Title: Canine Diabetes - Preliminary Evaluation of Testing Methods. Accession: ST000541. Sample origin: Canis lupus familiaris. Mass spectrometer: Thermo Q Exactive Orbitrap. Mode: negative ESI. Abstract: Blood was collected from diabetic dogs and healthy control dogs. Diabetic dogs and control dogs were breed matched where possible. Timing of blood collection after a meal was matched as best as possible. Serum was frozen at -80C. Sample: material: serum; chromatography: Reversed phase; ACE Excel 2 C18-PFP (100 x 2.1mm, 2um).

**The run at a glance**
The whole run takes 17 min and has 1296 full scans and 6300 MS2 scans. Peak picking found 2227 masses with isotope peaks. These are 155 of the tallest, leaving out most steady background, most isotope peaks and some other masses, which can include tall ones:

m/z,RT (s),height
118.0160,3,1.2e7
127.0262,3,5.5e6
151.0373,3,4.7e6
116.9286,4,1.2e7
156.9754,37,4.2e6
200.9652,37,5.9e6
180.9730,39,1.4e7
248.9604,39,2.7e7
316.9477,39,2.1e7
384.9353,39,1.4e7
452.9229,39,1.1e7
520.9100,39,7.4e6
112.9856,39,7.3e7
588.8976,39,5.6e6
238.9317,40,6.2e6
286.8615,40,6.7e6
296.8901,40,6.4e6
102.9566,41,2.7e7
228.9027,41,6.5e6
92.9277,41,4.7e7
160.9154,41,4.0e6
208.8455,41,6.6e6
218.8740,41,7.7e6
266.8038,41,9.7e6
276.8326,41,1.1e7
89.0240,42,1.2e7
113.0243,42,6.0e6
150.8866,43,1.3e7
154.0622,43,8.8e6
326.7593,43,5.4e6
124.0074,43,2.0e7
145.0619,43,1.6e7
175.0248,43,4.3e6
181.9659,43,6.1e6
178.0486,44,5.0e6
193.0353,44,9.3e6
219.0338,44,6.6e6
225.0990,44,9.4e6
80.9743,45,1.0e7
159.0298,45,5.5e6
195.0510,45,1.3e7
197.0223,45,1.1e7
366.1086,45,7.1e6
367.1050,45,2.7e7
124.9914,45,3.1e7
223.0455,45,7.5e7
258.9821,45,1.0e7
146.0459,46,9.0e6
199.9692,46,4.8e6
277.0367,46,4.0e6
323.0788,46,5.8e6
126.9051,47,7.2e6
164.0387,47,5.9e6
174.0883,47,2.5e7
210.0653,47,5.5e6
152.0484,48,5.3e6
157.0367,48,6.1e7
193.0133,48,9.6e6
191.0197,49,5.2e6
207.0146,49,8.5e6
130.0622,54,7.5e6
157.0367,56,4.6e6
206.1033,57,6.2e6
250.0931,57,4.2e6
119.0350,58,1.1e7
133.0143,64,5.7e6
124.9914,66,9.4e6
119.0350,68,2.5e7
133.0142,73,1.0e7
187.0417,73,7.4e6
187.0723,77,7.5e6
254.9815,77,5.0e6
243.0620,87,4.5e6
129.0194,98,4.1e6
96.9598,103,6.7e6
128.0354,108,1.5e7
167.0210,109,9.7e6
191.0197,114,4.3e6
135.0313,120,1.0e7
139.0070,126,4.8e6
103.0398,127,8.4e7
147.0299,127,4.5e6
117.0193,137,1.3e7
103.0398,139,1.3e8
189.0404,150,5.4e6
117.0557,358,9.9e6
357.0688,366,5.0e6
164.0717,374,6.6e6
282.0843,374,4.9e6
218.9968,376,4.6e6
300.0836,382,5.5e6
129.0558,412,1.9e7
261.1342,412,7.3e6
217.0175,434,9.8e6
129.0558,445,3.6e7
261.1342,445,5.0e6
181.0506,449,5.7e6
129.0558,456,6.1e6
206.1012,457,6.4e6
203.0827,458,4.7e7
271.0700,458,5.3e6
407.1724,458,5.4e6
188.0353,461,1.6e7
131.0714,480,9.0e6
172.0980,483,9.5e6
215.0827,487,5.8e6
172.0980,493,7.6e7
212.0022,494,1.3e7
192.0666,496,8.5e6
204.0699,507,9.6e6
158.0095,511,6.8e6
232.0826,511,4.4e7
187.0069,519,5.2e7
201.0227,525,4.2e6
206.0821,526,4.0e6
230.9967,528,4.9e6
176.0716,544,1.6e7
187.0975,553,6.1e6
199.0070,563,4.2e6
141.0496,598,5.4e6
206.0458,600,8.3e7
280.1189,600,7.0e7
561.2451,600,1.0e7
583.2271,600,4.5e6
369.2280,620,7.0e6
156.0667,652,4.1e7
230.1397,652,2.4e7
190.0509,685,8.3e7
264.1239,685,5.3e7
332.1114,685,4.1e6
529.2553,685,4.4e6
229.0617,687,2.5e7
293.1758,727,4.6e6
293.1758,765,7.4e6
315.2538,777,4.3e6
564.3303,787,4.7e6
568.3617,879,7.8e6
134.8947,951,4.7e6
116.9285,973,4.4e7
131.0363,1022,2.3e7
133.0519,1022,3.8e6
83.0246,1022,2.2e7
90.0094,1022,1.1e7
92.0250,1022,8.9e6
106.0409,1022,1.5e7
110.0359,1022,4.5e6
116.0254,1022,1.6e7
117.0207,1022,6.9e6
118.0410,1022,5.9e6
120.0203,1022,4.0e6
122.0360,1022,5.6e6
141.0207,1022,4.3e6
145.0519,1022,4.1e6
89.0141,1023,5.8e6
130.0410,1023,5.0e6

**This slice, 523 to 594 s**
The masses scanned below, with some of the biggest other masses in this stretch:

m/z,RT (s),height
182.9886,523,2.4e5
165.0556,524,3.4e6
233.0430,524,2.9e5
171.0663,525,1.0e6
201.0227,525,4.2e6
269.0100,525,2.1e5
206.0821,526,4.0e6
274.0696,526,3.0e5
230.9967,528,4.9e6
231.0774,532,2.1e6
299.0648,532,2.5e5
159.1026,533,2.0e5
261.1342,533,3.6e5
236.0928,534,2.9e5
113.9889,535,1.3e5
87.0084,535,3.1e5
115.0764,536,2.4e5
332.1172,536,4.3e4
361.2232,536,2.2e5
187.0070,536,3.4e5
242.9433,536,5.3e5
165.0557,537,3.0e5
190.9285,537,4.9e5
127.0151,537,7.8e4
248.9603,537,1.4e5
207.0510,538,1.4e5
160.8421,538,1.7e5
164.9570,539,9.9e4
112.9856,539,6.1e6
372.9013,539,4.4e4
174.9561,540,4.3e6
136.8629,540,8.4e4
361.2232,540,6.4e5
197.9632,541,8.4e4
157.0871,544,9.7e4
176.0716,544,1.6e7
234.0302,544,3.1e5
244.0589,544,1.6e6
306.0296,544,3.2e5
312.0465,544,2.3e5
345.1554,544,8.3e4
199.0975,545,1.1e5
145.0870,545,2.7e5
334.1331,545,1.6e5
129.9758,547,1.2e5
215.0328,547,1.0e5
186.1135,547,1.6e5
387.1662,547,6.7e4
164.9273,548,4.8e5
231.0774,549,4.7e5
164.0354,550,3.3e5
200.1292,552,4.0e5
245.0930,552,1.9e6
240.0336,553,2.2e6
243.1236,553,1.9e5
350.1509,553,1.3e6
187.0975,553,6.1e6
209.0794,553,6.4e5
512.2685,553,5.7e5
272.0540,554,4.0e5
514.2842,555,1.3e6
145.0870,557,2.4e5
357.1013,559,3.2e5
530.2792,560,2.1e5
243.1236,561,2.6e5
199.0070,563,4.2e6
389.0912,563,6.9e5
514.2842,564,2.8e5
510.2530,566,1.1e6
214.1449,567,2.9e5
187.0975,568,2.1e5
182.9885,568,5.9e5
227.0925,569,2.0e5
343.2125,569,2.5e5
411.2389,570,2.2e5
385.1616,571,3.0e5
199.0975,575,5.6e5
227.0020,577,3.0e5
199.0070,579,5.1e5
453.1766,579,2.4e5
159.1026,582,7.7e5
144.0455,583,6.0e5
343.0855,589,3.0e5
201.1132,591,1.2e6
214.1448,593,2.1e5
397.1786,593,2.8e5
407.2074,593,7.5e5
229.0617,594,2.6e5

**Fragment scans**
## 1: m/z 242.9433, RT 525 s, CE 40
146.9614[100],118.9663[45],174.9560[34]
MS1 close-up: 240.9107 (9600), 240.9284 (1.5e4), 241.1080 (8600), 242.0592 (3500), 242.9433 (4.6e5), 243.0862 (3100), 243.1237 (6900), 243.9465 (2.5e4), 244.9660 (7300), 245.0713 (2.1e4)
Likely inorganic or metal-containing ion. This scan alone may not settle the call.

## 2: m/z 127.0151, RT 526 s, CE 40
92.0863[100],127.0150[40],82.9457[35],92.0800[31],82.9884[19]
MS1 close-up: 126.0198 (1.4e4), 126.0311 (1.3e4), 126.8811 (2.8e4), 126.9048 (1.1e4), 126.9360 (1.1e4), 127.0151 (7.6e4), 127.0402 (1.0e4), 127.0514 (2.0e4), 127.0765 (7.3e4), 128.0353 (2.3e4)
Likely inorganic or metal-containing ion. This scan alone may not settle the call. The spectrum may be mixed.

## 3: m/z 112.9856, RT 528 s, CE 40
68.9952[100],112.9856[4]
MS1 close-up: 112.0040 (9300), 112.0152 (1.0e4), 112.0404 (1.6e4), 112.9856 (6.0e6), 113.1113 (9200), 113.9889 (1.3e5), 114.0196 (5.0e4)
Composition C2F3O2-; not identified further. May be an in-source fragment.
Peaks: 68.9952 = CF3- (loss of CO2); 112.9856 = C2F3O2- precursor

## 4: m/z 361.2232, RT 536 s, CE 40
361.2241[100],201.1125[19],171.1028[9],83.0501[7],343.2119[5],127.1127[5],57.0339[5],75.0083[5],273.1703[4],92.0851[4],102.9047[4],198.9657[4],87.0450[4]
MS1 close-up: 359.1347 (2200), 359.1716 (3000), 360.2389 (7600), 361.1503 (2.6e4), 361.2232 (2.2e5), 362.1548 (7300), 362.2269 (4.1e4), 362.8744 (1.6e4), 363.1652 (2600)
C18H33O7-; most likely C18H34O7 as [M-H]-. No structure assigned.
Peaks: 57.0339 = C3H5O-; 75.0083 = C2H3O3-; 83.0501 = C5H7O-; 87.0450 = C4H7O2-; 127.1127 = C8H15O-; 171.1028 = C9H15O3-; 201.1125 = C10H17O4-; 273.1703 = C14H25O5- (loss of C4H8O2); 343.2119 = C18H31O6- (loss of H2O); 361.2241 = C18H33O7- precursor

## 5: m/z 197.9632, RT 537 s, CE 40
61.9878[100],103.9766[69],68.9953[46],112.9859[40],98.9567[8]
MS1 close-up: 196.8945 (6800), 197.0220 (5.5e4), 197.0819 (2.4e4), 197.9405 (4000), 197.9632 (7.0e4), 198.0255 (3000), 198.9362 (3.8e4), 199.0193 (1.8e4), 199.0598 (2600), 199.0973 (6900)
Probably not a sample metabolite as such: salt cluster ion, C2NO5F3Na-.

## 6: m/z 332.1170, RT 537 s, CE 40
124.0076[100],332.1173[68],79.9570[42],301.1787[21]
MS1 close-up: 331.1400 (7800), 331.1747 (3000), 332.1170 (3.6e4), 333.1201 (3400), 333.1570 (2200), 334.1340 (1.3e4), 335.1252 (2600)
Tentative composition C14H22NO6S-.
Peaks: 124.0076 = C2H6NO3S-; 332.1173 = C14H22NO6S- precursor

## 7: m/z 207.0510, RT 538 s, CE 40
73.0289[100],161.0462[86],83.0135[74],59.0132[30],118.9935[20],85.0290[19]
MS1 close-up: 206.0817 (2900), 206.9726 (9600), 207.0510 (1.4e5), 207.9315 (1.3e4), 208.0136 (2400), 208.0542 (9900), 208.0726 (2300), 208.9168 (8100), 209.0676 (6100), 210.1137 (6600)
Composition C7H11O7-; not identified further.
Peaks: 59.0132 = C2H3O2-; 73.0289 = C3H5O2-; 83.0135 = C4H3O2-; 85.0290 = C4H5O2-; 161.0462 = C6H9O5- (loss of CH2O2)

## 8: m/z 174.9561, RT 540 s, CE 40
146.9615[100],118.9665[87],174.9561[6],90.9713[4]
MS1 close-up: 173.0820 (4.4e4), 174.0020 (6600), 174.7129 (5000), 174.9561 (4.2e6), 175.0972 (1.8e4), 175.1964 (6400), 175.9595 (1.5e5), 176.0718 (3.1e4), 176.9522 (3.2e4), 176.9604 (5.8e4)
Probably not a sample metabolite as such: calcium adduct ion, CaC3H3O6-.

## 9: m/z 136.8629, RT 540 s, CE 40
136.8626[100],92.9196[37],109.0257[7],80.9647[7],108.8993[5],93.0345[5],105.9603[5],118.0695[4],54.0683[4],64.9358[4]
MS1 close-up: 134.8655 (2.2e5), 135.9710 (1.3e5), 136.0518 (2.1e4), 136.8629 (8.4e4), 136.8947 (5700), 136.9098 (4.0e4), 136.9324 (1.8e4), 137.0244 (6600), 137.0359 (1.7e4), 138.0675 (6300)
Likely inorganic or metal-containing ion. The spectrum may be mixed.

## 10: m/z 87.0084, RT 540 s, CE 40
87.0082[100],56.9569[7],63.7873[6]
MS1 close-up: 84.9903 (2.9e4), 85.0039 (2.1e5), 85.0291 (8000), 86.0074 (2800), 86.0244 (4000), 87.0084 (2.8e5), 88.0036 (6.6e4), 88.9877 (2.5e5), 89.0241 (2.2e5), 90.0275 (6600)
Tentative composition C3H3O3-. May be an in-source fragment.

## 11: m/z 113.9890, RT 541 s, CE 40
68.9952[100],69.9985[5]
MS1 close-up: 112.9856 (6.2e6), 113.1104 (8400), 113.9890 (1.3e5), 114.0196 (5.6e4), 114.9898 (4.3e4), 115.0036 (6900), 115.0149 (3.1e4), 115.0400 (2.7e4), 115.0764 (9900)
[M-H]- of C2HF3O2, probably Trifluoroacetic acid, O=C(O)C(F)(F)F. The selected precursor is its M+1 isotope peak.

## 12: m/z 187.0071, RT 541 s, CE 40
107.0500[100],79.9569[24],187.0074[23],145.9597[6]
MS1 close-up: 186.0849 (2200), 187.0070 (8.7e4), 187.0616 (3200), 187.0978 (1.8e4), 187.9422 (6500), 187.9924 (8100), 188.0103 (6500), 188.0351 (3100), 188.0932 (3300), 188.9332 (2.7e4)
C7H7O4S-; most likely C7H8O4S as [M-H]-. No structure assigned.
Peaks: 107.0500 = C7H7O- (loss of SO3); 187.0074 = C7H7O4S- precursor
Candidates for C7H8O4S [M-H]-, with the chance of each: 0.43 p-Cresol sulfate, Cc1ccc(OS(=O)(=O)O)cc1; 0.12 o-cresol sulfate, Cc1ccccc1OS(=O)(=O)O; 0.08 4-methyl-5-oxocyclohexa-1,3-diene-1-sulfonic acid, CC1=CC=C(S(=O)(=O)O)CC1=O; 0.37 not listed

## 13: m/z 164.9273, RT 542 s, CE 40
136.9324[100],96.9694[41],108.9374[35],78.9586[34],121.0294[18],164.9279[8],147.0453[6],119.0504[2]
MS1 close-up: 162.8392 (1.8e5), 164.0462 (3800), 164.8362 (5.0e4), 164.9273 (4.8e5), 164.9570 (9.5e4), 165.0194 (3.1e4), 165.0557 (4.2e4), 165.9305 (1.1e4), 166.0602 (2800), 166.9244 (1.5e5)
Likely inorganic or metal-containing ion.

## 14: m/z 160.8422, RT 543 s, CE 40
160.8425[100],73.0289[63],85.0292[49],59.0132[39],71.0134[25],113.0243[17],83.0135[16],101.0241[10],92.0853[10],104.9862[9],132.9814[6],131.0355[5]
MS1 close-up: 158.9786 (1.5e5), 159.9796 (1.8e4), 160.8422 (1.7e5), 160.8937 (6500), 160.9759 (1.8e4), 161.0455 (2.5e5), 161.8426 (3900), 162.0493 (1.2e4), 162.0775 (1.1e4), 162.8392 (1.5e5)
Unknown. The spectrum may be mixed.

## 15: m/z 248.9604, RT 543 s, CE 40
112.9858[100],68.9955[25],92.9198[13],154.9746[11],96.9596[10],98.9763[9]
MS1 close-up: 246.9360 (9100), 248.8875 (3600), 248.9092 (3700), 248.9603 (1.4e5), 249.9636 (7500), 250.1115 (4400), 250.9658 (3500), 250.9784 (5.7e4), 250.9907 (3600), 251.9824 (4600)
Likely inorganic or metal-containing ion.

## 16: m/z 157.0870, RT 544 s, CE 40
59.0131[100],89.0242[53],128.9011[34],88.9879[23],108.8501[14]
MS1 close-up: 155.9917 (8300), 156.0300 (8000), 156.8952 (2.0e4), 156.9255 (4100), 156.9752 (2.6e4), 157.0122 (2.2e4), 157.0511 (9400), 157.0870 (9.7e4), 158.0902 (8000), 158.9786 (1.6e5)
C8H13O3-; most likely C8H14O3 as [M-H]-. No structure assigned.
Peaks: 59.0131 = C2H3O2- (loss of C6H10O); 89.0242 = C3H5O3- (loss of C5H8)

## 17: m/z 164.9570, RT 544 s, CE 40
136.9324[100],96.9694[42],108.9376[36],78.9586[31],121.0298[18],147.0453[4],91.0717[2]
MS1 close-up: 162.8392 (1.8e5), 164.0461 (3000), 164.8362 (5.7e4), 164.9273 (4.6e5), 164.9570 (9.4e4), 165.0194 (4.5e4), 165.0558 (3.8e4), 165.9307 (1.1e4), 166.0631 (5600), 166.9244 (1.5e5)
Likely inorganic or metal-containing ion. The spectrum may be mixed.

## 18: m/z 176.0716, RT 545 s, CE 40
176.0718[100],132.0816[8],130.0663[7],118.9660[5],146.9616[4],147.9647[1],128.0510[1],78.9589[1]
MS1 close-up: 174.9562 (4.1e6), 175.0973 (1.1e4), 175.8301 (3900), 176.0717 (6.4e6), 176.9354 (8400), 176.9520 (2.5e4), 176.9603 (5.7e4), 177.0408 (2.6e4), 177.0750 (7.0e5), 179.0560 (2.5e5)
Composition C10H10NO2-; not identified further.
Peaks: 128.0510 = C9H6N- (loss of CH4O2); 130.0663 = C9H8N- (loss of CH2O2); 132.0816 = C9H10N- (loss of CO2); 176.0718 = C10H10NO2- precursor

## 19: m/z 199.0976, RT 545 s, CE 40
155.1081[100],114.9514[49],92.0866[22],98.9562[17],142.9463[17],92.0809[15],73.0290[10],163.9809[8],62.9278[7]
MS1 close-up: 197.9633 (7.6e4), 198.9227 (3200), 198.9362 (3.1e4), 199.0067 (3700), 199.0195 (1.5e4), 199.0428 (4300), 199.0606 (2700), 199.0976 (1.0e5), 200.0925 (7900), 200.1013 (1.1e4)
C10H15O4-; most likely C10H16O4 as [M-H]-. No structure assigned. Much of the strong signal is not assigned to this ion.

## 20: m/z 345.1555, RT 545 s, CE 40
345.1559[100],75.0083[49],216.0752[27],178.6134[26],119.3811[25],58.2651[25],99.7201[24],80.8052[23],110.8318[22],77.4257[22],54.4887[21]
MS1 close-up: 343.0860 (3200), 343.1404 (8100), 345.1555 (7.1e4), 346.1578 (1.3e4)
Composition C16H25O8-; not identified further. This scan alone may not settle the call. Much of the strong signal is not assigned to this ion.

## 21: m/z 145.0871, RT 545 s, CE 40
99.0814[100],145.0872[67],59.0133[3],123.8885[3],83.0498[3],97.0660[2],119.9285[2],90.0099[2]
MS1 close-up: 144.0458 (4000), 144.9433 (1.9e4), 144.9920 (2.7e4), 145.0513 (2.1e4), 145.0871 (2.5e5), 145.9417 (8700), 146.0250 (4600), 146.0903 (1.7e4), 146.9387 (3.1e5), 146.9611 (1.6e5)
Composition C7H13O3-; not identified further.
Peaks: 99.0814 = C6H11O- (loss of CH2O2); 145.0872 = C7H13O3- precursor

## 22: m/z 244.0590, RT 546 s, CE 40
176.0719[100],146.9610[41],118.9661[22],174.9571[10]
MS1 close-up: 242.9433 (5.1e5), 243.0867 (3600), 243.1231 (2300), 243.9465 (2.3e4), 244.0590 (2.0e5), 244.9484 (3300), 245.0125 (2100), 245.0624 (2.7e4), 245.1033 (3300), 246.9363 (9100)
[M-H+HCOONa]- of C10H11NO2; a weak lead is 1,2,3,4-Tetrahydroisoquinoline-3-carboxylic acid, O=C(O)C1Cc2ccccc2CN1 or something close to it. Another ion of the same compound would help confirm this.
Peaks: 176.0719 = C10H10NO2- (loss of CHNaO2)

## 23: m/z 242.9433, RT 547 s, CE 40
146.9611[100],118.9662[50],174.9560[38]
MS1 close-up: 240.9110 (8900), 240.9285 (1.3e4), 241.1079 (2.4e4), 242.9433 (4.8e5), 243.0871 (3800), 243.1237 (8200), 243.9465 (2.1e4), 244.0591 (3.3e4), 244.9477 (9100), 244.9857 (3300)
Likely inorganic or metal-containing ion. This scan alone may not settle the call.

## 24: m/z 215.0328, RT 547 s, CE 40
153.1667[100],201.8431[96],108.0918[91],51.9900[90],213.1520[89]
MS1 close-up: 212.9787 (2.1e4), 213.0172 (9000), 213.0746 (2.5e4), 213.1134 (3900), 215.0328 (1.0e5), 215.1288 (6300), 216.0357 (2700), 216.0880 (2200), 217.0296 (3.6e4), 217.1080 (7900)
Tentative composition C5H12O7P-. Much of the strong signal is not assigned to this ion.

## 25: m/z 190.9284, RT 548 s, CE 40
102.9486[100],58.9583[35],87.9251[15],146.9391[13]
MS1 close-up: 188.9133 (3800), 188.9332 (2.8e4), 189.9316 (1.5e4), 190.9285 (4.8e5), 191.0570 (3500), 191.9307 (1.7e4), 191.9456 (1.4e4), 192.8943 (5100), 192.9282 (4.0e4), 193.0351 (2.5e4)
Likely inorganic or metal-containing ion.

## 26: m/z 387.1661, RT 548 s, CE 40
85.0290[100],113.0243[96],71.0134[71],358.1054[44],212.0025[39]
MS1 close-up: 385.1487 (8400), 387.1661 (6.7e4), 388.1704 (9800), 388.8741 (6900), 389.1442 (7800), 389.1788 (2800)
C18H27O9-; most likely C18H28O9 as [M-H]-. No structure assigned.
Peaks: 71.0134 = C3H3O2-; 85.0290 = C4H5O2-; 113.0243 = C5H5O3-

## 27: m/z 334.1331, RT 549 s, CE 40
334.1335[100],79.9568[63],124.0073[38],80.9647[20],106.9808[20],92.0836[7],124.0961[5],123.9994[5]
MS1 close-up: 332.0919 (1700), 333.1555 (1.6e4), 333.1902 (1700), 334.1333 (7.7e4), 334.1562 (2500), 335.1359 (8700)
C14H24NO6S-; most likely C14H25NO6S as [M-H]-. No structure assigned.
Peaks: 80.9647 = HO3S-; 106.9808 = C2H3O3S-; 124.0073 = C2H6NO3S-; 334.1335 = C14H24NO6S- precursor

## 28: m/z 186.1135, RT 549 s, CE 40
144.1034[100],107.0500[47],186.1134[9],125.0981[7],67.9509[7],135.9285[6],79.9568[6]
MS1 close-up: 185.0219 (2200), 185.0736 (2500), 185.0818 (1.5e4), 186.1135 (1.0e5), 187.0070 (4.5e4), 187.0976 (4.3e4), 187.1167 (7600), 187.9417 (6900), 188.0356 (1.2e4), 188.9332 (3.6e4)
C9H16NO3-; most likely C9H17NO3 as [M-H]-. No structure assigned.
Peaks: 107.0500 = C7H7O-; 125.0981 = C8H13O- (loss of CH3NO2); 144.1034 = C7H14NO2- (loss of C2H2O); 186.1134 = C9H16NO3- precursor
Candidates for C9H17NO3 [M-H]-, with the chance of each: 0.20 2-acetamidoheptanoic acid, CCCCCC(NC(C)=O)C(=O)O; 0.07 2-acetamido-5-methylhexanoic acid, CC(=O)NC(CCC(C)C)C(=O)O; 0.73 not listed

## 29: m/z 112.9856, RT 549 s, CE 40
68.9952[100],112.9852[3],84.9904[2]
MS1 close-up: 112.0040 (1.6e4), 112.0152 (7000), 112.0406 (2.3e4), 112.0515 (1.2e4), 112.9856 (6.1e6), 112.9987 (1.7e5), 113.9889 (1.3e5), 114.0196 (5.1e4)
[M-H]- of C2HF3O2, probably Trifluoroacetic acid, O=C(O)C(F)(F)F. Likely class: Carboxylic acids and derivatives.
Peaks: 68.9952 = CF3- (loss of CO2); 112.9852 = C2F3O2- precursor
Candidates for C2HF3O2 [M-H]-, with the chance of each: 0.81 Trifluoroacetic acid, O=C(O)C(F)(F)F; 0.19 not listed

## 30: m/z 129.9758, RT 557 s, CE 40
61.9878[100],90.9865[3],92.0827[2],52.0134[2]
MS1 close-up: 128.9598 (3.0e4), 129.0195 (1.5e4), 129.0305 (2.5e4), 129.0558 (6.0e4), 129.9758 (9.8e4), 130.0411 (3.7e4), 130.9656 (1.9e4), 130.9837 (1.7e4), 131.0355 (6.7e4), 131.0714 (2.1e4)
Likely inorganic or metal-containing ion.

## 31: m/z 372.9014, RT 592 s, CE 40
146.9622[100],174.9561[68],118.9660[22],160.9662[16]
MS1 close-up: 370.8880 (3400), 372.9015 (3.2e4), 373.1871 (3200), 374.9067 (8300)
Likely inorganic or metal-containing ion.

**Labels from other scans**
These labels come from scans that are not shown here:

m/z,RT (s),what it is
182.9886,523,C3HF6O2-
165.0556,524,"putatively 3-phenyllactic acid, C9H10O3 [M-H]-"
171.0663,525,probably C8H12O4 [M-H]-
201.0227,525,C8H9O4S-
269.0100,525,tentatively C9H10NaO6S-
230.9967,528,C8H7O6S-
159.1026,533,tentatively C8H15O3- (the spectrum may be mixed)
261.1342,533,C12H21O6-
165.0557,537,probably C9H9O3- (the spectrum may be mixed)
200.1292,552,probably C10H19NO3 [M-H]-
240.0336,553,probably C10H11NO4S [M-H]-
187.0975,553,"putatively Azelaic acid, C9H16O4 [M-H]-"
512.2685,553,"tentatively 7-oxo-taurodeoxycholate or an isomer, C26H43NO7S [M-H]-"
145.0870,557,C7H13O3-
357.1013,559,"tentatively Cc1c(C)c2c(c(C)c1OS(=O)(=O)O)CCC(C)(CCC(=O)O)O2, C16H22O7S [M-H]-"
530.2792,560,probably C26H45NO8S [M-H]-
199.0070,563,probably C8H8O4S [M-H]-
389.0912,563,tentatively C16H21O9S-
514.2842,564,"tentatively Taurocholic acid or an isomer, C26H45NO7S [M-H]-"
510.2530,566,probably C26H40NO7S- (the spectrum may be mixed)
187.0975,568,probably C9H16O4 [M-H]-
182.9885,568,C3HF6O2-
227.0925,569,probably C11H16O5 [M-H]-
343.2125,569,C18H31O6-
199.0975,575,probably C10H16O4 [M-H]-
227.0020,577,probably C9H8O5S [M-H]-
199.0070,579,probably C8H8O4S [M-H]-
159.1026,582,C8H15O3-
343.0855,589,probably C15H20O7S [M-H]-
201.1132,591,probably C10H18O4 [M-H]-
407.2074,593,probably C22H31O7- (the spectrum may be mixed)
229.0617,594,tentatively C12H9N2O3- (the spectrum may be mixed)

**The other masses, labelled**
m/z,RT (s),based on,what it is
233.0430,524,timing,probably [M-H+HCOONa]- of the molecule that gives 165.0556 (putatively 3-phenyllactic acid)
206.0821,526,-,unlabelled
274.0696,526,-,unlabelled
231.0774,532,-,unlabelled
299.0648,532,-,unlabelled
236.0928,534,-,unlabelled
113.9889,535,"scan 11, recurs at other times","perhaps an isotope peak of C2F3O2- (perhaps background, or a peak's tail)"
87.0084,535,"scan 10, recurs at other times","tentatively C3H3O3- (perhaps background, or a peak's tail)"
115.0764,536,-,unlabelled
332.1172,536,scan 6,tentatively C14H22NO6S-
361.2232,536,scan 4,probably C18H34O7 [M-H]-
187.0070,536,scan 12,probably C7H8O4S [M-H]-
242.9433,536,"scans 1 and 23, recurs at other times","probably an inorganic or metal-containing ion (perhaps background, or a peak's tail)"
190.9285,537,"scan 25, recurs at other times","probably an inorganic or metal-containing ion (perhaps background, or a peak's tail)"
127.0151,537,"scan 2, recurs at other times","probably an inorganic or metal-containing ion (perhaps background, or a peak's tail)"
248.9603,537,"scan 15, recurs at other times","probably an inorganic or metal-containing ion (perhaps background, or a peak's tail)"
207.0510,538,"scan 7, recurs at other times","C7H11O7- (perhaps background, or a peak's tail)"
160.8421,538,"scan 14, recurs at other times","unlabelled (perhaps background, or a peak's tail)"
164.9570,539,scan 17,probably an inorganic or metal-containing ion
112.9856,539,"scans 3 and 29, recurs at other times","likely Trifluoroacetic acid, C2HF3O2 [M-H]-, usually a lab contaminant (perhaps background, or a peak's tail)"
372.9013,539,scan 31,probably an inorganic or metal-containing ion
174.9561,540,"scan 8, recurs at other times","probably a calcium adduct ion (perhaps background, or a peak's tail)"
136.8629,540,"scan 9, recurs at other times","probably an inorganic or metal-containing ion (perhaps background, or a peak's tail)"
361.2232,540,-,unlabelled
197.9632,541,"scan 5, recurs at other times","probably a salt cluster ion (perhaps background, or a peak's tail)"
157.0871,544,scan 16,probably C8H14O3 [M-H]-
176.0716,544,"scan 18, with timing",probably [M-H]- of the molecule that gives 244.0589 (C10H11NO2)
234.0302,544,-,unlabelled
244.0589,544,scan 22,"tentatively 1,2,3,4-Tetrahydroisoquinoline-3-carboxylic acid or an isomer, C10H11NO2 [M-H+HCOONa]-"
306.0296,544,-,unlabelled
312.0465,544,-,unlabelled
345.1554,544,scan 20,probably C16H25O8- (the spectrum may be mixed)
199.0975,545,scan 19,probably C10H16O4 [M-H]- (the spectrum may be mixed)
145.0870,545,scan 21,C7H13O3-
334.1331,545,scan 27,probably C14H25NO6S [M-H]-
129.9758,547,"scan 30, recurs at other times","probably an inorganic or metal-containing ion (perhaps background, or a peak's tail)"
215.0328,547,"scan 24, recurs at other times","tentatively C5H12O7P- (the spectrum may be mixed) (perhaps background, or a peak's tail)"
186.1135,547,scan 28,probably C9H17NO3 [M-H]-
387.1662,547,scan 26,probably C18H28O9 [M-H]-
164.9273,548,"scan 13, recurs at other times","probably an inorganic or metal-containing ion (perhaps background, or a peak's tail)"
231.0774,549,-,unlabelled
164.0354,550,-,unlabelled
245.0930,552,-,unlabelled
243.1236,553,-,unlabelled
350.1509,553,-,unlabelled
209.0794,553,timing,probably [M+Na-2H]- of the molecule that gives 187.0975 (putatively Azelaic acid)
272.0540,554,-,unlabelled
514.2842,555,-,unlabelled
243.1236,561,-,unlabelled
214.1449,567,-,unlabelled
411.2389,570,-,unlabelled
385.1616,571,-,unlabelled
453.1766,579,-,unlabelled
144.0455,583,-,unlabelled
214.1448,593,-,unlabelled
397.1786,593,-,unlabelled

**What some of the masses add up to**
- At 524 s, 2 masses probably come from one molecule, putatively 3-phenyllactic acid (C9H10O3): 165.0556 [M-H]- and 233.0430 [M-H+HCOONa]-.
- At 544 s, 2 masses probably come from one molecule, tentatively 1,2,3,4-Tetrahydroisoquinoline-3-carboxylic acid or an isomer (C10H11NO2): 244.0589 [M-H+HCOONa]- and 176.0716 [M-H]-.
- At 553 s, 2 masses probably come from one molecule, putatively Azelaic acid (C9H16O4): 187.0975 [M-H]- and 209.0794 [M+Na-2H]-.